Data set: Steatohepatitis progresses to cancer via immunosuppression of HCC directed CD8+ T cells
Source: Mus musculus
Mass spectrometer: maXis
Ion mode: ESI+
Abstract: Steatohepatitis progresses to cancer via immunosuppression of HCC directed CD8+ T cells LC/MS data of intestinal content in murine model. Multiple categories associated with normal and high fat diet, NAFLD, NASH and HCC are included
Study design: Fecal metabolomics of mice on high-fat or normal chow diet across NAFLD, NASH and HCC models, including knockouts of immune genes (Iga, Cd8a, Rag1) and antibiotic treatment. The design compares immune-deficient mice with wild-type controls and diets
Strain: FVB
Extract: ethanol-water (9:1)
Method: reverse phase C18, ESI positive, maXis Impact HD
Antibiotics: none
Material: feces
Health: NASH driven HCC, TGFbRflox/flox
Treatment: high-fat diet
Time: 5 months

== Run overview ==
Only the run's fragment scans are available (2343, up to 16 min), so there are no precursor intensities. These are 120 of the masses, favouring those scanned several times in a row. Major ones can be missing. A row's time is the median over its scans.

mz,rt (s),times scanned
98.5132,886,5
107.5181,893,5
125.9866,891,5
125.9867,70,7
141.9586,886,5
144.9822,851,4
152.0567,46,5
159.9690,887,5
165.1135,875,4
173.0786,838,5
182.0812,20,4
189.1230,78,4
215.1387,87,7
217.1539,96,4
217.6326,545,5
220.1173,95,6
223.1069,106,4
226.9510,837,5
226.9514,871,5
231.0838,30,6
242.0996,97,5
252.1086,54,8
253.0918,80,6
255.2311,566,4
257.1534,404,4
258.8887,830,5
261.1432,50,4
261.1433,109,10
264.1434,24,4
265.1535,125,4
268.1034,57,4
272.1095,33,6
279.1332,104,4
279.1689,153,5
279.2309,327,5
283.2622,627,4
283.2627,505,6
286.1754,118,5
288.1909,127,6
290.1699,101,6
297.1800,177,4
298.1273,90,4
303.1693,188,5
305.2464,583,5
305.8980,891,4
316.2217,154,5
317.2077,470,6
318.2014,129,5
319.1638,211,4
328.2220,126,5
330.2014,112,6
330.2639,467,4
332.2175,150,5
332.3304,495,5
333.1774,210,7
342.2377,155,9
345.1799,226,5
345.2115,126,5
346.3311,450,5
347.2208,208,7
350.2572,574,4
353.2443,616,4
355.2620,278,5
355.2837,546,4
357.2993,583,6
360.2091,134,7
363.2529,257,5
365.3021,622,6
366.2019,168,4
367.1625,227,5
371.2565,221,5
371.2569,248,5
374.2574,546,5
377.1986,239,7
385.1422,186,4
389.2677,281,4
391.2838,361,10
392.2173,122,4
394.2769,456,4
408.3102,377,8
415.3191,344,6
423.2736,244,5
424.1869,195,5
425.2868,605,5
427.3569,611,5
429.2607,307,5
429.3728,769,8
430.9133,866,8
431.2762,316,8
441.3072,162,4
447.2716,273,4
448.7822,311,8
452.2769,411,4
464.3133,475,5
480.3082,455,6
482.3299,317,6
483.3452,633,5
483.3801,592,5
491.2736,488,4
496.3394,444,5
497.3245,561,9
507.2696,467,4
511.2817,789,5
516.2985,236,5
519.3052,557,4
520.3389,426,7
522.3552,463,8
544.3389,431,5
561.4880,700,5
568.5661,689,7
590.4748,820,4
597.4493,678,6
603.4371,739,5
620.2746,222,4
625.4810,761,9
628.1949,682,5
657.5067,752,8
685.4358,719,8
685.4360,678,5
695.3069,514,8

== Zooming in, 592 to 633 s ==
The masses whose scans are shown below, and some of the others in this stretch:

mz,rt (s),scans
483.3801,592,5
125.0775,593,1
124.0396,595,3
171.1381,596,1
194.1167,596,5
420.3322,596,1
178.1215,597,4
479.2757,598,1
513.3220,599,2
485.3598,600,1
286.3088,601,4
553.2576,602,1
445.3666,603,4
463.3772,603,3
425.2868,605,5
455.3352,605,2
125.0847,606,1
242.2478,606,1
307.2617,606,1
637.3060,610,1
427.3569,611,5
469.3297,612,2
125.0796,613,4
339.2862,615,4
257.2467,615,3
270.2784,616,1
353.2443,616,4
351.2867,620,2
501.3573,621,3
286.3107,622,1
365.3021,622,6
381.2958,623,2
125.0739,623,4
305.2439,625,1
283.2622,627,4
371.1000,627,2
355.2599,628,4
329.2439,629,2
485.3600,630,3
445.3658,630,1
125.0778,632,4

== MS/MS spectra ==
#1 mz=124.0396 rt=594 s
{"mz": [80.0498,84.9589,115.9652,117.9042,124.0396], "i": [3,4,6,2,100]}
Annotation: Ion formula C6H6NO2+; adduct and structure open.

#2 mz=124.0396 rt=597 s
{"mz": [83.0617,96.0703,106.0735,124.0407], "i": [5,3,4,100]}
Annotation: Best ion formula, uncertain: C6H6NO2+.

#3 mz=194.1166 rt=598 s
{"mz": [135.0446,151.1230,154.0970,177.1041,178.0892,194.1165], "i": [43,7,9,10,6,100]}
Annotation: Best ion formula, uncertain: C11H16NO2+.
Annotated peaks:
  135.0446 C8H7O2+
  194.1165 C11H16NO2+ precursor

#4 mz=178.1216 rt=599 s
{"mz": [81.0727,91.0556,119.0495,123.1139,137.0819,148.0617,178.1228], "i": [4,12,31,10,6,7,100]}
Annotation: Ion formula C11H16NO+; adduct and structure open. This scan alone may not settle the call.

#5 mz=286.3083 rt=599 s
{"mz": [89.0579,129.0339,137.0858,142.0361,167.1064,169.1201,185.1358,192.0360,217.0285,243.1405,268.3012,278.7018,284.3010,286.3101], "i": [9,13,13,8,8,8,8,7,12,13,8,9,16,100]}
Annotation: Best ion formula, uncertain: C18H40NO+. This scan alone may not settle the call.

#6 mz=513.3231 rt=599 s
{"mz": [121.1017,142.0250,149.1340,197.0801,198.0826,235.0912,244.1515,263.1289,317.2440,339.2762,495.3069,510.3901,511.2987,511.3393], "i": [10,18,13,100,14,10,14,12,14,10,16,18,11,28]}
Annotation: Small ions: 121.1017 C9H13+.

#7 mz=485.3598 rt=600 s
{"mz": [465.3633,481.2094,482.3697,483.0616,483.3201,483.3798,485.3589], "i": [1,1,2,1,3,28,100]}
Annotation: Best ion formula, uncertain: C29H50NaO4+. Another ion of the same compound would help confirm this.

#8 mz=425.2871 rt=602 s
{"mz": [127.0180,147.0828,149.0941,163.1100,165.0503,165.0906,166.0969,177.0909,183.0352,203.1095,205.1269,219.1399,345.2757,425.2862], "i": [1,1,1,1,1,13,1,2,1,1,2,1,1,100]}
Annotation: Best ion formula, uncertain: C24H41O6+. This scan alone may not settle the call.
Annotated peaks:
  165.0906 C10H13O2+
  177.0909 C11H13O2+
  425.2862 C24H41O6+ precursor

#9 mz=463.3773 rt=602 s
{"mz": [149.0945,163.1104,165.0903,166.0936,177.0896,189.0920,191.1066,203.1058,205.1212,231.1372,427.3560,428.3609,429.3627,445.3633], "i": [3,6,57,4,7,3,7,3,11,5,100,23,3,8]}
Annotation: Tentatively Cc1c(C)c2c(c(C)c1O)CCC(C)(CCCC(C)CCCC(C)(O)CCCC(C)(C)O)O2 or a related isomer (C29H50O4, [M+H]+).
Annotated peaks:
  165.0903 C10H13O2+
  177.0896 C11H13O2+
  191.1066 C12H15O2+
  205.1212 C13H17O2+
  231.1372 C15H19O2+
  427.3560 C29H47O2+
Candidates for C29H50O4 [M+H]+, with the chance of each:
  Cc1c(C)c2c(c(C)c1O)CCC(C)(CCCC(C)CCCC(C)(O)CCCC(C)(C)O)O2, p=37%
  CC1=C(C)C(=O)C(CCC(C)(O)CCCC(C)CCCC(C)CCCC(C)(C)O)=C(C)C1=O, p=10%
  Cc1c(C)c2c(c(C)c1O)CCC(C)(CCCC(C)CC(O)CC(C)CCCC(C)(C)O)O2, p=9%
  Cc1c(C)c2c(c(C)c1O)CC(O)C(C)(CCCC(C)CCCC(C)CCCC(C)CO)O2 (in silico), p=4%
  not listed, p=40%

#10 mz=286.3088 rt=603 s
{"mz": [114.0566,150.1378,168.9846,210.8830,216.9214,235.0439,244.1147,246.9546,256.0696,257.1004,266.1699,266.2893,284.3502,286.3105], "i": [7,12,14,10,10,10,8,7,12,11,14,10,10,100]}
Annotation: Best ion formula, uncertain: C18H40NO+. This scan alone may not settle the call.

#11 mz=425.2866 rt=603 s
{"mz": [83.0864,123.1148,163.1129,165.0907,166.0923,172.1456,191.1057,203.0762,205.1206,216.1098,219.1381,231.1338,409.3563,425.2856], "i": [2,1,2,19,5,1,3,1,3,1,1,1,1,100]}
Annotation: Small ions: 163.1129 C11H15O+, 83.0864 C6H11+.

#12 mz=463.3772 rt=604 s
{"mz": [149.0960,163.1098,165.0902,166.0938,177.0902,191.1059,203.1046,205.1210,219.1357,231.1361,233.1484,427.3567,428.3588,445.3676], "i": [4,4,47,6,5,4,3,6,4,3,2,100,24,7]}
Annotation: Tentatively Cc1c(C)c2c(c(C)c1O)CCC(C)(CCCC(C)CCCC(C)(O)CCCC(C)(C)O)O2 or a related isomer (C29H50O4, [M+H]+). Class: Prenol lipids.
Annotated peaks:
  165.0902 C10H13O2+
  177.0902 C11H13O2+
  191.1059 C12H15O2+
  205.1210 C13H17O2+
  427.3567 C29H47O2+
  445.3676 C29H49O3+
Candidates for C29H50O4 [M+H]+, with the chance of each:
  Cc1c(C)c2c(c(C)c1O)CCC(C)(CCCC(C)CCCC(C)(O)CCCC(C)(C)O)O2, p=37%
  CC1=C(C)C(=O)C(CCC(C)(O)CCCC(C)CCCC(C)CCCC(C)(C)O)=C(C)C1=O, p=10%
  Cc1c(C)c2c(c(C)c1O)CCC(C)(CCCC(C)CC(O)CC(C)CCCC(C)(C)O)O2, p=9%
  Cc1c(C)c2c(c(C)c1O)CC(O)C(C)(CCCC(C)CCCC(C)CCCC(C)CO)O2 (in silico), p=4%
  not listed, p=40%

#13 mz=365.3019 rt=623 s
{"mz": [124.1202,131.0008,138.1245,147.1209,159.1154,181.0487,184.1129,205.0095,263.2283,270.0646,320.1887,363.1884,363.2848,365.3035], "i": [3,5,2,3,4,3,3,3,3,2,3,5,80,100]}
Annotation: Ion formula C21H42NaO3+; adduct and structure open. Another ion of the same compound would help confirm this.

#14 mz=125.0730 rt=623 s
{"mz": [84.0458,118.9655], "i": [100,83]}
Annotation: Reads as inorganic or metal-containing ion. This scan alone may not settle the call.

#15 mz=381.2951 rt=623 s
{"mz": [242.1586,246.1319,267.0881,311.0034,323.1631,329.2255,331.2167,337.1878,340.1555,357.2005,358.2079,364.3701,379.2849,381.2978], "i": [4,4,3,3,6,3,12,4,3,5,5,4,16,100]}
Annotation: Best ion formula, uncertain: C21H42NaO4+. This scan alone may not settle the call.

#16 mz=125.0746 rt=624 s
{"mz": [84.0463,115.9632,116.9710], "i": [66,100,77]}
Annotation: Reads as inorganic or metal-containing ion. This scan alone may not settle the call.

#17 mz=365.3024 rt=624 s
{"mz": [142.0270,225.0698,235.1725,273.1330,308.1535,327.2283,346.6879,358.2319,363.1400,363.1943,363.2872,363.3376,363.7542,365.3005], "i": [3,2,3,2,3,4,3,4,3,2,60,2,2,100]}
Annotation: Ion formula C21H42NaO3+; adduct and structure open. Another ion of the same compound would help confirm this.

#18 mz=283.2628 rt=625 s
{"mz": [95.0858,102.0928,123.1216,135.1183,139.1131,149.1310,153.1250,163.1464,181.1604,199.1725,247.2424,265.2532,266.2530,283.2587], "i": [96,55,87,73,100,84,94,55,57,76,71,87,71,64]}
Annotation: Precursor loses H2O to 265.2532, 2 H2O to 247.2424. Small ions: 95.0858 C7H11+.

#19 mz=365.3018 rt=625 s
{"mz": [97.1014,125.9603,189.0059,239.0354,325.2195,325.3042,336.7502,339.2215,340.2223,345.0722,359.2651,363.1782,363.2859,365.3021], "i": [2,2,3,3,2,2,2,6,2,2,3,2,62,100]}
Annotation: Ion formula C21H42NaO3+; adduct and structure open. Another ion of the same compound would help confirm this.

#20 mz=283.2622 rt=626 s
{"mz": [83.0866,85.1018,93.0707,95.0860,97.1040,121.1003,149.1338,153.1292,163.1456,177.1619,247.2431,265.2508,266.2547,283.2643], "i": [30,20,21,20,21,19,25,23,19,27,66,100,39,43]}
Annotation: Likely formula C18H34O2 ([M+H]+, ion C18H35O2+).
Annotated peaks:
  83.0866 C6H11+
  85.1018 C6H13+
  93.0707 C7H9+
  95.0860 C7H11+
  121.1003 C9H13+
  247.2431 C18H31+
  265.2508 C18H33O+
  283.2643 C18H35O2+ precursor

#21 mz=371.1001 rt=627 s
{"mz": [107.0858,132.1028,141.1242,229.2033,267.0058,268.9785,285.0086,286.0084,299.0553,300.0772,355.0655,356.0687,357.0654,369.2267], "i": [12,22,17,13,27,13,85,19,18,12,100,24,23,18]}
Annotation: Small ions: 132.1028 C6H14NO2+, 107.0858 C8H11+.

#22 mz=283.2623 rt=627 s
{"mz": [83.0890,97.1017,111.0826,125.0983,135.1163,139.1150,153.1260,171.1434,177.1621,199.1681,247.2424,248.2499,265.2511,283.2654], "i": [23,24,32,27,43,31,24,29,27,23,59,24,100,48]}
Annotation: Ion formula C18H35O2+; adduct and structure open.

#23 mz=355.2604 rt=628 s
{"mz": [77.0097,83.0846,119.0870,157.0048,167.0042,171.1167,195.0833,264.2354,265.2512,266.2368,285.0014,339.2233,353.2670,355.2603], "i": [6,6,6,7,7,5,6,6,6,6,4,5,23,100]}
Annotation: Ion formula C24H35O2+; adduct and structure open. Possibly formed in the source.

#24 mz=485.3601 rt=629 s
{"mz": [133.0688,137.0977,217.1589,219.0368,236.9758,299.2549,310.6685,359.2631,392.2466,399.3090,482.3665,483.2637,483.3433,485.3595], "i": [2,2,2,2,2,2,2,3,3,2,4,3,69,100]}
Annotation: Best ion formula, uncertain: C29H50NaO4+. Another ion of the same compound would help confirm this.

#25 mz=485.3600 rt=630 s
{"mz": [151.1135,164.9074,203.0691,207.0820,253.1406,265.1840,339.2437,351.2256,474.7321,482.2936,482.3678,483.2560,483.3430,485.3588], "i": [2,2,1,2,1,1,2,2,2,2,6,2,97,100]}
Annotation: Best ion formula, uncertain: C29H50NaO4+. Another ion of the same compound would help confirm this.

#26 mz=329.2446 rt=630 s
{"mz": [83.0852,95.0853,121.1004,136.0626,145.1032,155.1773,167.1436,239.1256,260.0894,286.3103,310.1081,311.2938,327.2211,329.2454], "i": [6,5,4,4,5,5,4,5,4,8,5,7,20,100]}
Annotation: Best ion formula, uncertain: C20H34NaO2+. Another ion of the same compound would help confirm this.

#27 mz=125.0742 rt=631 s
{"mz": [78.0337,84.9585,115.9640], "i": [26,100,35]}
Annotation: Reads as inorganic or metal-containing ion. This scan alone may not settle the call.

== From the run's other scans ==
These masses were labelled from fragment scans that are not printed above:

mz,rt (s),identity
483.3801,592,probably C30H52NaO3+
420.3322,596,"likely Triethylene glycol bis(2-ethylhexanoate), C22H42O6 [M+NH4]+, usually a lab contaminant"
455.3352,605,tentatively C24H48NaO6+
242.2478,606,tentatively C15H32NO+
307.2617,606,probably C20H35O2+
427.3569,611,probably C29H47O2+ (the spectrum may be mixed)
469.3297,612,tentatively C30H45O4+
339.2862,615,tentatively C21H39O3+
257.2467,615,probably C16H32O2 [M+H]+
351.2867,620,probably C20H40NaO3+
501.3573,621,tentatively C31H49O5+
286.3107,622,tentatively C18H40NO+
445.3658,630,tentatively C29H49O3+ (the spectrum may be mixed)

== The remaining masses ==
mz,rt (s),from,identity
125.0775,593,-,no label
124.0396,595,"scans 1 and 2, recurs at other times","probably C6H6NO2+ (perhaps background, or a peak's tail)"
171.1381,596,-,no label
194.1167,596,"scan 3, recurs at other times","tentatively C11H16NO2+ (perhaps background, or a peak's tail)"
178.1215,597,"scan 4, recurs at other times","probably C11H16NO+ (perhaps background, or a peak's tail)"
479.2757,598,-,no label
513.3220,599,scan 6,no label
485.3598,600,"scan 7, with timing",probably [M+Na]+ of the molecule that gives 463.3772 (C29H50O4)
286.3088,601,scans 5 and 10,tentatively C18H40NO+
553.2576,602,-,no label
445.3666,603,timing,probably [M+H-H2O]+ of the molecule that gives 463.3772 (C29H50O4)
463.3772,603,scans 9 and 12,"tentatively Cc1c(C)c2c(c(C)c1O)CCC(C)(CCCC(C)CCCC(C)(O)CCCC(C)(C)O)O2 or an isomer, C29H50O4 [M+H]+"
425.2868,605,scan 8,tentatively C24H41O6+
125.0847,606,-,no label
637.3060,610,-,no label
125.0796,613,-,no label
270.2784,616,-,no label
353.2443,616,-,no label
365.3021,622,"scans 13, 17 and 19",probably C21H42NaO3+
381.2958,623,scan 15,tentatively C21H42NaO4+
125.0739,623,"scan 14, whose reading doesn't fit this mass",no label
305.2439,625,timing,probably [M+Na]+ of the molecule that gives 283.2622 (C18H34O2)
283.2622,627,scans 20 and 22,probably C18H34O2 [M+H]+
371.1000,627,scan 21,no label
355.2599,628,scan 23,probably C24H35O2+
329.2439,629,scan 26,tentatively C20H34NaO2+
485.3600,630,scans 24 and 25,tentatively C29H50NaO4+
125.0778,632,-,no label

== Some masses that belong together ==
- At 603 s, 3 masses probably come from one molecule, tentatively Cc1c(C)c2c(c(C)c1O)CCC(C)(CCCC(C)CCCC(C)(O)CCCC(C)(C)O)O2 or an isomer (C29H50O4): 463.3772 [M+H]+, 485.3598 [M+Na]+ and 445.3666 [M+H-H2O]+.
- At 627 s, 2 masses probably come from one molecule, C18H34O2: 283.2622 [M+H]+ and 305.2439 [M+Na]+.